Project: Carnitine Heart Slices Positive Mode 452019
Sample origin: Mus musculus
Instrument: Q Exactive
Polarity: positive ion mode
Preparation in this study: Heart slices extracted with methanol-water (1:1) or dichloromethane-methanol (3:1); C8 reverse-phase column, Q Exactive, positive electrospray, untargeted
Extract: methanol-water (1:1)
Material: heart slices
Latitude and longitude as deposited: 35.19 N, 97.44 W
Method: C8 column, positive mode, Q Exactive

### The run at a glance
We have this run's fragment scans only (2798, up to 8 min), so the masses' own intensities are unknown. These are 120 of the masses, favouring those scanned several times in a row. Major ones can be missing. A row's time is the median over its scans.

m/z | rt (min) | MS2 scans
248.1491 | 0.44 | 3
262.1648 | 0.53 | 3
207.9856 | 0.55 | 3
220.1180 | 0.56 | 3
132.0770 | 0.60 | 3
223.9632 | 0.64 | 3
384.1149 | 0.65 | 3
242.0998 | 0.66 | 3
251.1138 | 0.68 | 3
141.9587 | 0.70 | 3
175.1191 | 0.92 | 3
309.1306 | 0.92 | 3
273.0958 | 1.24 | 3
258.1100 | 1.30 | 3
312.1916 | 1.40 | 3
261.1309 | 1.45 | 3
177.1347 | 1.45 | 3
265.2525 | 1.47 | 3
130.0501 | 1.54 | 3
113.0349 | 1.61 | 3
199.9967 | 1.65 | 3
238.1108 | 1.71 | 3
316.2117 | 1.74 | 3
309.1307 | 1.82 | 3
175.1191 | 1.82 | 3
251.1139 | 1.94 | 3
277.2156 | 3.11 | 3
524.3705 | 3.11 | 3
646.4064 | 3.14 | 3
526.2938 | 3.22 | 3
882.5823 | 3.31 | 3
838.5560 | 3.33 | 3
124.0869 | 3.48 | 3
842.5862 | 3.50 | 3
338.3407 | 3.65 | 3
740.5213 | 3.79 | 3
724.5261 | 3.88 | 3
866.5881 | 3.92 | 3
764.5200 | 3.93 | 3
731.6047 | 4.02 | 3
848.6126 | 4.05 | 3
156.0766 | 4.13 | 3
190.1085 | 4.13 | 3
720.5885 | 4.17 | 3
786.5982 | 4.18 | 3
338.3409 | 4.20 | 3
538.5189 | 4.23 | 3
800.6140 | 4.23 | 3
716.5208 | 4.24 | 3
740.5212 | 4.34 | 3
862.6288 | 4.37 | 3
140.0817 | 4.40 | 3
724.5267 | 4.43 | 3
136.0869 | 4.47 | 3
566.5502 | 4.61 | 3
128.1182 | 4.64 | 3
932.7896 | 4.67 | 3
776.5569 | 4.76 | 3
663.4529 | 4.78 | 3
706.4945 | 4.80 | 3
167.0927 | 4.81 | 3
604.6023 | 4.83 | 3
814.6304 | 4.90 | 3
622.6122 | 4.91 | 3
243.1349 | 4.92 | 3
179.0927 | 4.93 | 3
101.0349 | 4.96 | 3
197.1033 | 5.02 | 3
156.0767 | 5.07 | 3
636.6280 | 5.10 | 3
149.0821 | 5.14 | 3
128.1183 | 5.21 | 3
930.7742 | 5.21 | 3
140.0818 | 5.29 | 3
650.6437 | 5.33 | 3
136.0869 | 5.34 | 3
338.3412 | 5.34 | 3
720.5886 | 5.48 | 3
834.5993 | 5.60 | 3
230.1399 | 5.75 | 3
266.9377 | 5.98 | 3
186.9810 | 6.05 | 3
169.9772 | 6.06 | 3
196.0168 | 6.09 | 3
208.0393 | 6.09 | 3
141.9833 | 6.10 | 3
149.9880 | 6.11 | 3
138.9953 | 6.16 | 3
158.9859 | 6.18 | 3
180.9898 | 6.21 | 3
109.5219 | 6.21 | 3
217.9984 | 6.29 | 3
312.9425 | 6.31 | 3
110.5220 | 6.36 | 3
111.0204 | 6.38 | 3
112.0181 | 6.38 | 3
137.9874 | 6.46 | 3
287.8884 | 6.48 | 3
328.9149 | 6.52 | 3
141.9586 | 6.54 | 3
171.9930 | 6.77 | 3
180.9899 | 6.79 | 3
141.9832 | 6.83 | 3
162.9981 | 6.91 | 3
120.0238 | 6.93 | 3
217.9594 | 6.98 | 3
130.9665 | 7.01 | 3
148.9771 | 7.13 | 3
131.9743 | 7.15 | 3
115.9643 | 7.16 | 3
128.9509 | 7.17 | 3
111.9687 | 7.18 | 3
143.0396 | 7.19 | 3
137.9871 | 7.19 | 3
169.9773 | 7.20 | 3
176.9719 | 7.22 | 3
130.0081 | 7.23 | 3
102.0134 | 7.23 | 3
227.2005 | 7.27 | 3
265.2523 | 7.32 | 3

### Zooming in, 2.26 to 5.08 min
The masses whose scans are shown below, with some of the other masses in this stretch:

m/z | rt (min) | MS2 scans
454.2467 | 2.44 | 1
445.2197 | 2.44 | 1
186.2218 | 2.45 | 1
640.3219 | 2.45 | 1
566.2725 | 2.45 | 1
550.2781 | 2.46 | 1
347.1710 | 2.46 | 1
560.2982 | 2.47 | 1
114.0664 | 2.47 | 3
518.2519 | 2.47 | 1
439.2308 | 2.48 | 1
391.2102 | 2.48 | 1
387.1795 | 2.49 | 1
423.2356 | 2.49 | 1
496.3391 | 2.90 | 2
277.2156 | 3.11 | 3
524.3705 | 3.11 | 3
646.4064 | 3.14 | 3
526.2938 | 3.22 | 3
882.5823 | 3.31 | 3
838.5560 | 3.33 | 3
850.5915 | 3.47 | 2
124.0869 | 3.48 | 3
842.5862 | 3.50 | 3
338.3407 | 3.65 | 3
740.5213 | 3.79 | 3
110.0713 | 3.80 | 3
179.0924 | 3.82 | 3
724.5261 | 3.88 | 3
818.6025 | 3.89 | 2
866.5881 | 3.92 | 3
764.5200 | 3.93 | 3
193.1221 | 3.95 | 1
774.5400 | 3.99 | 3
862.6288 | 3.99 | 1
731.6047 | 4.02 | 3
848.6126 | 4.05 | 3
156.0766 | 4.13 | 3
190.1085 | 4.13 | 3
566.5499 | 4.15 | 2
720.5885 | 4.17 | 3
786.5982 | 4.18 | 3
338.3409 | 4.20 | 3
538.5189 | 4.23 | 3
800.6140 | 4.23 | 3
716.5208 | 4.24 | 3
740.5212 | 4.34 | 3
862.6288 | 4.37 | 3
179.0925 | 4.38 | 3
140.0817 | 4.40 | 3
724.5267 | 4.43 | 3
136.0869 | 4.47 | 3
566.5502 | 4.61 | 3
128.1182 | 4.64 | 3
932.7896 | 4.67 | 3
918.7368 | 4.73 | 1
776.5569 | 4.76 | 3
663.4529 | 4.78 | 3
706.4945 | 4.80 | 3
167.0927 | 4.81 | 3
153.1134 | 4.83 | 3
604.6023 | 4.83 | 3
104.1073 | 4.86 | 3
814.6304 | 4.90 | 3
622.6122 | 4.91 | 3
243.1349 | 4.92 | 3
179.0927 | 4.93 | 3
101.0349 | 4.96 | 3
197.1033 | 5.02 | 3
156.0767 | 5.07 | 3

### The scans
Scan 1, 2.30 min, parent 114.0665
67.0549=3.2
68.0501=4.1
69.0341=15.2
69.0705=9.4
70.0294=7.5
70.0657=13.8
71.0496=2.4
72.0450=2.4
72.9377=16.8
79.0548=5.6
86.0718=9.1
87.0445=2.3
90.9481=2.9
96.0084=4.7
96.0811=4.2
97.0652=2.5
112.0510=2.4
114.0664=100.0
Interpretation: Mass differences fit CO to 86.0718. Ion formula C4H8N3O+; adduct and structure open. This scan alone may not settle the call.

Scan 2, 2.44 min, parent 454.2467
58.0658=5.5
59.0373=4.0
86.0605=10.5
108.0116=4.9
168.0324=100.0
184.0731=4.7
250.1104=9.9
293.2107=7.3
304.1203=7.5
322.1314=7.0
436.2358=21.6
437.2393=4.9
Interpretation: Fragments with one fitting formula: 86.0605 C4H8NO+, 58.0658 C3H8N+. Ranked ion formulas (unconfirmed): C20H40NO8S+, score 0.49. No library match.

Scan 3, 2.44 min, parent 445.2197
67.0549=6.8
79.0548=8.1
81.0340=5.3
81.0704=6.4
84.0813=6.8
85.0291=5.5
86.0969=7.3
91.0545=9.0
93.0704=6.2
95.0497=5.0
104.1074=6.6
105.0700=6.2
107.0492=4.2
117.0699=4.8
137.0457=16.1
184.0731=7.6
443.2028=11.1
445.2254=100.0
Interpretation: Fragments with one fitting formula: 91.0545 C7H7+, 86.0969 C5H12N+, 84.0813 C5H10N+, 79.0548 C6H7+, 67.0549 C5H7+. Formula: undetermined. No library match.

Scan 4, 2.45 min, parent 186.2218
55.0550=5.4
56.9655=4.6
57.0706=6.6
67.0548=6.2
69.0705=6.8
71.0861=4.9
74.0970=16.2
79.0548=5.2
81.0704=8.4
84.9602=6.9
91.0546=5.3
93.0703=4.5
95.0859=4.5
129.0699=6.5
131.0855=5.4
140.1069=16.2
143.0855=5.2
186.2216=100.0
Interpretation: Tentative composition C12H28N+. This scan alone may not settle the call.

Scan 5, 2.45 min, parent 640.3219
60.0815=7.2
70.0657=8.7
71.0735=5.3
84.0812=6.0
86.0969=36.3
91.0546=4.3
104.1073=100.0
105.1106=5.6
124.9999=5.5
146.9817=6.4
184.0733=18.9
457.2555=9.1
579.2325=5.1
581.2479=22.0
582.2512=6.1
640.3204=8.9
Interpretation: Tentative composition C30H52NNaO10P+. Confidence 0.68. Likely class: Glycerophospholipids. This ion alone may not settle the call.

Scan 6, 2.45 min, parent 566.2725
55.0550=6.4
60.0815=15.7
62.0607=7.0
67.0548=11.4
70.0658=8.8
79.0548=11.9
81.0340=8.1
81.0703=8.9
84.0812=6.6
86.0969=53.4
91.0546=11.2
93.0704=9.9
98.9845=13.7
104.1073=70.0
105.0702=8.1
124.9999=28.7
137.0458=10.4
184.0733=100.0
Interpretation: Tentative composition C25H45NO11P+. Confidence 0.62.
Structure candidates for C25H44NO11P [M+H]+, most likely first:
2-(prostaglandin G2)-glycero-3-phosphoethanolamine, CCCCCC(C=CC1C2CC(OO2)C1CC=CCCCC(=O)OC(CO)COP(=O)(O)OCCN)OO: 27%
none of these: 73%

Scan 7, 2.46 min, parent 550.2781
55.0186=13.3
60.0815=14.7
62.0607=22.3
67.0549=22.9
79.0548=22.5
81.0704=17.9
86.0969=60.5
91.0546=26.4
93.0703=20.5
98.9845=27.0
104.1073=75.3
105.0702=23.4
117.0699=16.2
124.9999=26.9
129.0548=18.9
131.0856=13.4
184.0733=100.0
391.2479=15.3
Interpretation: Fragments with one fitting formula: 105.0702 C8H9+, 104.1073 C5H14NO+, 91.0546 C7H7+, 86.0969 C5H12N+, 67.0549 C5H7+. Ranked ion formulas (unconfirmed): C25H45NO10P+, score 0.34. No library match.

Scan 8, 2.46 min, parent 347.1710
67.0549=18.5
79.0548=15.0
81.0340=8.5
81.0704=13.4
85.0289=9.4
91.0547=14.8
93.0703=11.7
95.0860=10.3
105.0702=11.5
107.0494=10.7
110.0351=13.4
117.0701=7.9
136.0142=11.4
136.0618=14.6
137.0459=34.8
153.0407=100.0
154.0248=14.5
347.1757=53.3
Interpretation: Fragments with one fitting formula: 110.0351 C4H4N3O+, 91.0547 C7H7+, 81.0704 C6H9+, 79.0548 C6H7+, 67.0549 C5H7+. Ranked ion formulas (unconfirmed): C17H23N4O4+, score 0.43. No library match.

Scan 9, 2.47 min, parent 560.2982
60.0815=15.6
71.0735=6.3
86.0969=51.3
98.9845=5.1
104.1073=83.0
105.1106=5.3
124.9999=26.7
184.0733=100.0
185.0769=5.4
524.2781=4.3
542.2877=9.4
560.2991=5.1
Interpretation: Ranked ion formulas (unconfirmed): C27H47NO9P+, score 0.85. If right, neutral C27H46NO9P, [M+H]+. Under C27H47NO9P+: fragments: 124.9999 C2H6O4P+, 104.1073 C5H14NO+, 86.0969 C5H12N+, 60.0815 C3H10N+. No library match.

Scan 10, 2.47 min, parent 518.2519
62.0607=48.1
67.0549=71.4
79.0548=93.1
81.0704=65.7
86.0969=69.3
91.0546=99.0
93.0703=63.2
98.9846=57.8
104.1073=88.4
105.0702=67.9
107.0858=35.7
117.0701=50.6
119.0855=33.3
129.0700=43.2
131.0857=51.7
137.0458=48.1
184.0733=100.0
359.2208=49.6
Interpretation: Fragments with one fitting formula: 104.1073 C5H14NO+, 91.0546 C7H7+, 86.0969 C5H12N+, 79.0548 C6H7+, 67.0549 C5H7+. Ranked ion formulas (unconfirmed): C24H41NO9P+, score 0.25. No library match.

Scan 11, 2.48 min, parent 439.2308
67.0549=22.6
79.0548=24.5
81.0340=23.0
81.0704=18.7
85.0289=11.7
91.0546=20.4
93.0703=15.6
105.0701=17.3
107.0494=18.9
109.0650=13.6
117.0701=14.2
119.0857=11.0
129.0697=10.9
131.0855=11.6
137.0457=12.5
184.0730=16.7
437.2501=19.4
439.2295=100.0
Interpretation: Fragments with one fitting formula: 91.0546 C7H7+, 81.0704 C6H9+, 81.0340 C5H5O+, 79.0548 C6H7+, 67.0549 C5H7+. Formula: undetermined. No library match.

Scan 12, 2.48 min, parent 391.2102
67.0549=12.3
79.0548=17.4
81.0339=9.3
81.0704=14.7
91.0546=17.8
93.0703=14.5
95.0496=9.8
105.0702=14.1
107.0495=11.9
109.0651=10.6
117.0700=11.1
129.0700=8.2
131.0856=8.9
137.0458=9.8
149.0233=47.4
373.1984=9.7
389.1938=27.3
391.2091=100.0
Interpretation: Fragments with one fitting formula: 105.0702 C8H9+, 93.0703 C7H9+, 91.0546 C7H7+, 81.0704 C6H9+, 79.0548 C6H7+. Formula: undetermined. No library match.

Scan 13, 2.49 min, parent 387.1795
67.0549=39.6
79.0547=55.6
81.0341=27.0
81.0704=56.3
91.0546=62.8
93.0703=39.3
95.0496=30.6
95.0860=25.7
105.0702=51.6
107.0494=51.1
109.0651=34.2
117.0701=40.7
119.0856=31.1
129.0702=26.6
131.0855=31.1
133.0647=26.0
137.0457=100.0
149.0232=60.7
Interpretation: Tentative composition C22H27O6+. May be an in-source fragment. Confidence 0.51.

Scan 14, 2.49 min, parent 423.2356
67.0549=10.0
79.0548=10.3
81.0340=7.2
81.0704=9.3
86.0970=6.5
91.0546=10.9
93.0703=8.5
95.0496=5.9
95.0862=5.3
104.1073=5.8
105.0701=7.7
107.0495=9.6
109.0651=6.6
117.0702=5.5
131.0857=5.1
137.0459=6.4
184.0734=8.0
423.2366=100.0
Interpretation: Fragments with one fitting formula: 107.0495 C7H7O+, 91.0546 C7H7+, 81.0704 C6H9+, 79.0548 C6H7+, 67.0549 C5H7+. Formula: undetermined. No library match.

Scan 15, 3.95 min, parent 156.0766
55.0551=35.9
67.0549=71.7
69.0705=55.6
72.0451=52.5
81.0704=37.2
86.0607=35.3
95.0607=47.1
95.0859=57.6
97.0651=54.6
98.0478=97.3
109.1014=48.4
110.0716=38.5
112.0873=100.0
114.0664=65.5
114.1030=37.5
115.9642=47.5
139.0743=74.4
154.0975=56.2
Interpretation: Fragments: 114.0664 C4H8N3O+, 112.0873 C5H10N3+, 69.0705 C5H9+, 67.0549 C5H7+. Ion formula C6H10N3O2+; adduct and structure open. Confidence 0.99.
Structure candidates for C6H9N3O2 [M+H]+, most likely first:
histidine, NC(Cc1c[nH]cn1)C(=O)O: 12%
none of these: 88%

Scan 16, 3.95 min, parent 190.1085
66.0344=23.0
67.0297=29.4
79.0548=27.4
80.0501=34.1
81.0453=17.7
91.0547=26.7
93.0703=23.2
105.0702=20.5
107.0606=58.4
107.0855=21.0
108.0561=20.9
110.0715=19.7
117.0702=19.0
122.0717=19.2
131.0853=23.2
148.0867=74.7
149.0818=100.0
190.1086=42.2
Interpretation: Tentative composition C9H12N5+. Confidence 0.80.

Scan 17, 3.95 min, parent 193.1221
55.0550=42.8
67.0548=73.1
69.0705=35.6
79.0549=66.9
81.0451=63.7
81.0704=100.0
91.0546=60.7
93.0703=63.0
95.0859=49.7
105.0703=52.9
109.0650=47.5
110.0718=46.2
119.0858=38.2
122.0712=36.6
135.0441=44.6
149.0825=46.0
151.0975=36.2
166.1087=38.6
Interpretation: Assigned ions: 81.0704 C6H9+, 79.0549 C6H7+, 67.0548 C5H7+. Ion formula C12H17O2+; adduct and structure open. Confidence 1.00.

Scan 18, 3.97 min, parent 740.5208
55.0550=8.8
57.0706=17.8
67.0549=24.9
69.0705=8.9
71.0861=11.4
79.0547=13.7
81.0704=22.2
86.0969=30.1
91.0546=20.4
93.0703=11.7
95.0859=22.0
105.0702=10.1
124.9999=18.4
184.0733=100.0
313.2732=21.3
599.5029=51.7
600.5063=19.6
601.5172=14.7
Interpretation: Assigned product ions: 599.5029 C39H67O4+, 86.0969 C5H12N+, 81.0704 C6H9+, 67.0549 C5H7+. Ion formula C41H75NO8P+; adduct and structure open. Confidence 0.99. Likely class: Glycerophospholipids.

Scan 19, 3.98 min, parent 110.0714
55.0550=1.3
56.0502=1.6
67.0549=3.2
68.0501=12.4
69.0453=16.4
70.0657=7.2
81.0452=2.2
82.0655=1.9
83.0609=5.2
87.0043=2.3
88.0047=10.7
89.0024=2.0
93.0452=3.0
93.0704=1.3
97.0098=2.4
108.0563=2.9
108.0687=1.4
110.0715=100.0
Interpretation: Ion formula C5H8N3+; adduct and structure open. Confidence 1.00.

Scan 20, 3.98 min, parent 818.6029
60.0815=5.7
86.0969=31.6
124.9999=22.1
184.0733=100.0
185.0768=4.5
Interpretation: Fragment formulas: 124.9999 C2H6O4P+, 86.0969 C5H12N+, 60.0815 C3H10N+. [M+H]+ of PC O-40:7, C48H84NO7P (rule-based lipid annotation).

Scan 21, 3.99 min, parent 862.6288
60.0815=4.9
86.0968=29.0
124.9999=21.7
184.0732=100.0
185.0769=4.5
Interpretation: [M+H]+ of PC 42:6, C50H88NO8P (rule-based lipid annotation).

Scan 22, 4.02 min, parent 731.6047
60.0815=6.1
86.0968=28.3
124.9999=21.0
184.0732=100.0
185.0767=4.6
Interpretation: SM 36:1;O2, C41H83N2O6P, [M+H]+; sphingomyelin by its class-specific fragments. Only the total of carbons and double bonds is known.

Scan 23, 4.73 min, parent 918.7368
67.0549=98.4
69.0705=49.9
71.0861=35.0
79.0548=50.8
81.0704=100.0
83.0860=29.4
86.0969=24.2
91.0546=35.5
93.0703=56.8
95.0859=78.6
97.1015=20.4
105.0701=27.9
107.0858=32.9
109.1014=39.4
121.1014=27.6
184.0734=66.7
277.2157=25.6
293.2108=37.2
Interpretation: Fragments with one fitting formula: 95.0859 C7H11+, 93.0703 C7H9+, 81.0704 C6H9+, 79.0548 C6H7+, 67.0549 C5H7+. Formula: undetermined. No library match.

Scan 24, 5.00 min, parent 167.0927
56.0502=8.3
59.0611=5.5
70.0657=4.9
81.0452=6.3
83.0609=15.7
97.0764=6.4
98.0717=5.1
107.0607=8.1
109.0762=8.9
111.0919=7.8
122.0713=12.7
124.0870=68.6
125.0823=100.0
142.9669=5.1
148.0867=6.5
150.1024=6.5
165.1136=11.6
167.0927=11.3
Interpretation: Mass differences fit C2H2O to 125.0823, HNCO to 124.0870, CH3NO to 122.0713. Likely formula C7H10N4O ([M+H]+, ion C7H11N4O+). Confidence 0.70.

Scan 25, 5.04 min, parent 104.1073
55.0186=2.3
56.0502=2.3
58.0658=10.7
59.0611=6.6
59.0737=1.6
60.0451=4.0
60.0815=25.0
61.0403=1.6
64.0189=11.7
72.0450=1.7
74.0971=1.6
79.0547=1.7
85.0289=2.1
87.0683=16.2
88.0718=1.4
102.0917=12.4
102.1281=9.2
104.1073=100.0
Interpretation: Mass differences fit C2H6O to 58.0658. Tentative composition C5H14NO+. May be an in-source fragment.

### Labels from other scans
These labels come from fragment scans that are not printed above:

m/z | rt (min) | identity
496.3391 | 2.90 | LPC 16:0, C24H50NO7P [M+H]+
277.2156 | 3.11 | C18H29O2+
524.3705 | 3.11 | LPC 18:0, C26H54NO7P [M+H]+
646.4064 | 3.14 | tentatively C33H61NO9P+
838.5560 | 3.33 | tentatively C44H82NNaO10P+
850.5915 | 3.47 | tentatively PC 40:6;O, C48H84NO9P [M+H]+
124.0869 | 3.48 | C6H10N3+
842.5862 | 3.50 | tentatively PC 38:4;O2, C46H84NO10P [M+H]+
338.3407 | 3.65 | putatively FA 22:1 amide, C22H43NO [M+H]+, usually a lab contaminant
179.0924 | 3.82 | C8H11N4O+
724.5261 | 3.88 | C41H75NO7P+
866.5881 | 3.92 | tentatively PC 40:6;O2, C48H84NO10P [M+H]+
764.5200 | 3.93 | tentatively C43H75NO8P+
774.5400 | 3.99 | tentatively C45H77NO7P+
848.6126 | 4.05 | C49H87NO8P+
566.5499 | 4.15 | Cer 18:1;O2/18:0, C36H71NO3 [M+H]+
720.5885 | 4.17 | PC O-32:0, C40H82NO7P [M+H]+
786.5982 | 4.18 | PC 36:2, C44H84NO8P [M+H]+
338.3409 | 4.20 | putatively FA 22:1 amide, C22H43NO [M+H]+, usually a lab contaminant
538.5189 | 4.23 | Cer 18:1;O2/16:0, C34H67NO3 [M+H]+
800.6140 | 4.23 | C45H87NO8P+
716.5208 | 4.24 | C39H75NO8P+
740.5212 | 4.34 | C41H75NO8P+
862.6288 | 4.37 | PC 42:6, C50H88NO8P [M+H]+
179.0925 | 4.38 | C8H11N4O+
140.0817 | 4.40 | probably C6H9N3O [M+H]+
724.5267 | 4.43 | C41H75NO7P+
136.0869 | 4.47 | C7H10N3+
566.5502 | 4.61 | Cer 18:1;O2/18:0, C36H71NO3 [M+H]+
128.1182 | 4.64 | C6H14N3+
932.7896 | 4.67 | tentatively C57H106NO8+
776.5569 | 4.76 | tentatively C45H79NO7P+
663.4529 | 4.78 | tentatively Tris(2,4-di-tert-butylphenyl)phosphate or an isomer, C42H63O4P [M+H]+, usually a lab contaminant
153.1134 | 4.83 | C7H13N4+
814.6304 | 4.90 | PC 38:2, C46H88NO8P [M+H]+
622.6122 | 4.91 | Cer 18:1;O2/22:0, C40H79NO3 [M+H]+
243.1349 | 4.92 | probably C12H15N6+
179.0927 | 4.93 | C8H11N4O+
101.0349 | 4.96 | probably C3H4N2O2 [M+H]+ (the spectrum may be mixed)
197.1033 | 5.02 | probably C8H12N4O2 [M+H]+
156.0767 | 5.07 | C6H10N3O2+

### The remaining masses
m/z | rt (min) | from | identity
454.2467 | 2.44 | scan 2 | unknown
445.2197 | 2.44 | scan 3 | unknown
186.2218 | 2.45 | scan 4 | tentatively C12H28N+
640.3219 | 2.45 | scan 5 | tentatively C30H52NNaO10P+
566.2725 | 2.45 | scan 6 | tentatively C25H45NO11P+
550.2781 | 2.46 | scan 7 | unknown
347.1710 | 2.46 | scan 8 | unknown
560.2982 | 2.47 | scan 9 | unknown
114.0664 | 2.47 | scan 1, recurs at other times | probably C4H8N3O+ (perhaps background, or a peak's tail)
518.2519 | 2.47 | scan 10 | unknown
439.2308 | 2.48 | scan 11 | unknown
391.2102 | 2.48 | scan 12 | unknown
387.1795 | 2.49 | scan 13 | tentatively C22H27O6+
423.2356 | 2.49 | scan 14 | unknown
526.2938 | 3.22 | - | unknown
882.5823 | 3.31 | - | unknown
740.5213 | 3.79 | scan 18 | C41H75NO8P+
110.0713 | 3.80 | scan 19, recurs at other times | C5H8N3+ (perhaps background, or a peak's tail)
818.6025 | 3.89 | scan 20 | PC O-40:7, C48H84NO7P [M+H]+
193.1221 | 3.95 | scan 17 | C12H17O2+
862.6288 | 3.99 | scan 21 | PC 42:6, C50H88NO8P [M+H]+
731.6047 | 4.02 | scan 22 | SM 36:1;O2, C41H83N2O6P [M+H]+
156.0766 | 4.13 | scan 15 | C6H10N3O2+
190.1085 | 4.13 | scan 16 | tentatively C9H12N5+
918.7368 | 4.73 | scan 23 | unknown
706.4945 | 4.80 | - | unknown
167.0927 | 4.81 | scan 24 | probably C7H10N4O [M+H]+
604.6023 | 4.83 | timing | probably [M+H-H2O]+ of the molecule that gives 622.6122 (Cer 18:1;O2/22:0)
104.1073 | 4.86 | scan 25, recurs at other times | tentatively C5H14NO+ (perhaps background, or a peak's tail)

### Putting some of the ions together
- At 4.91 min, 2 masses probably come from one molecule, Cer 18:1;O2/22:0 (C40H79NO3): 622.6122 [M+H]+ and 604.6023 [M+H-H2O]+.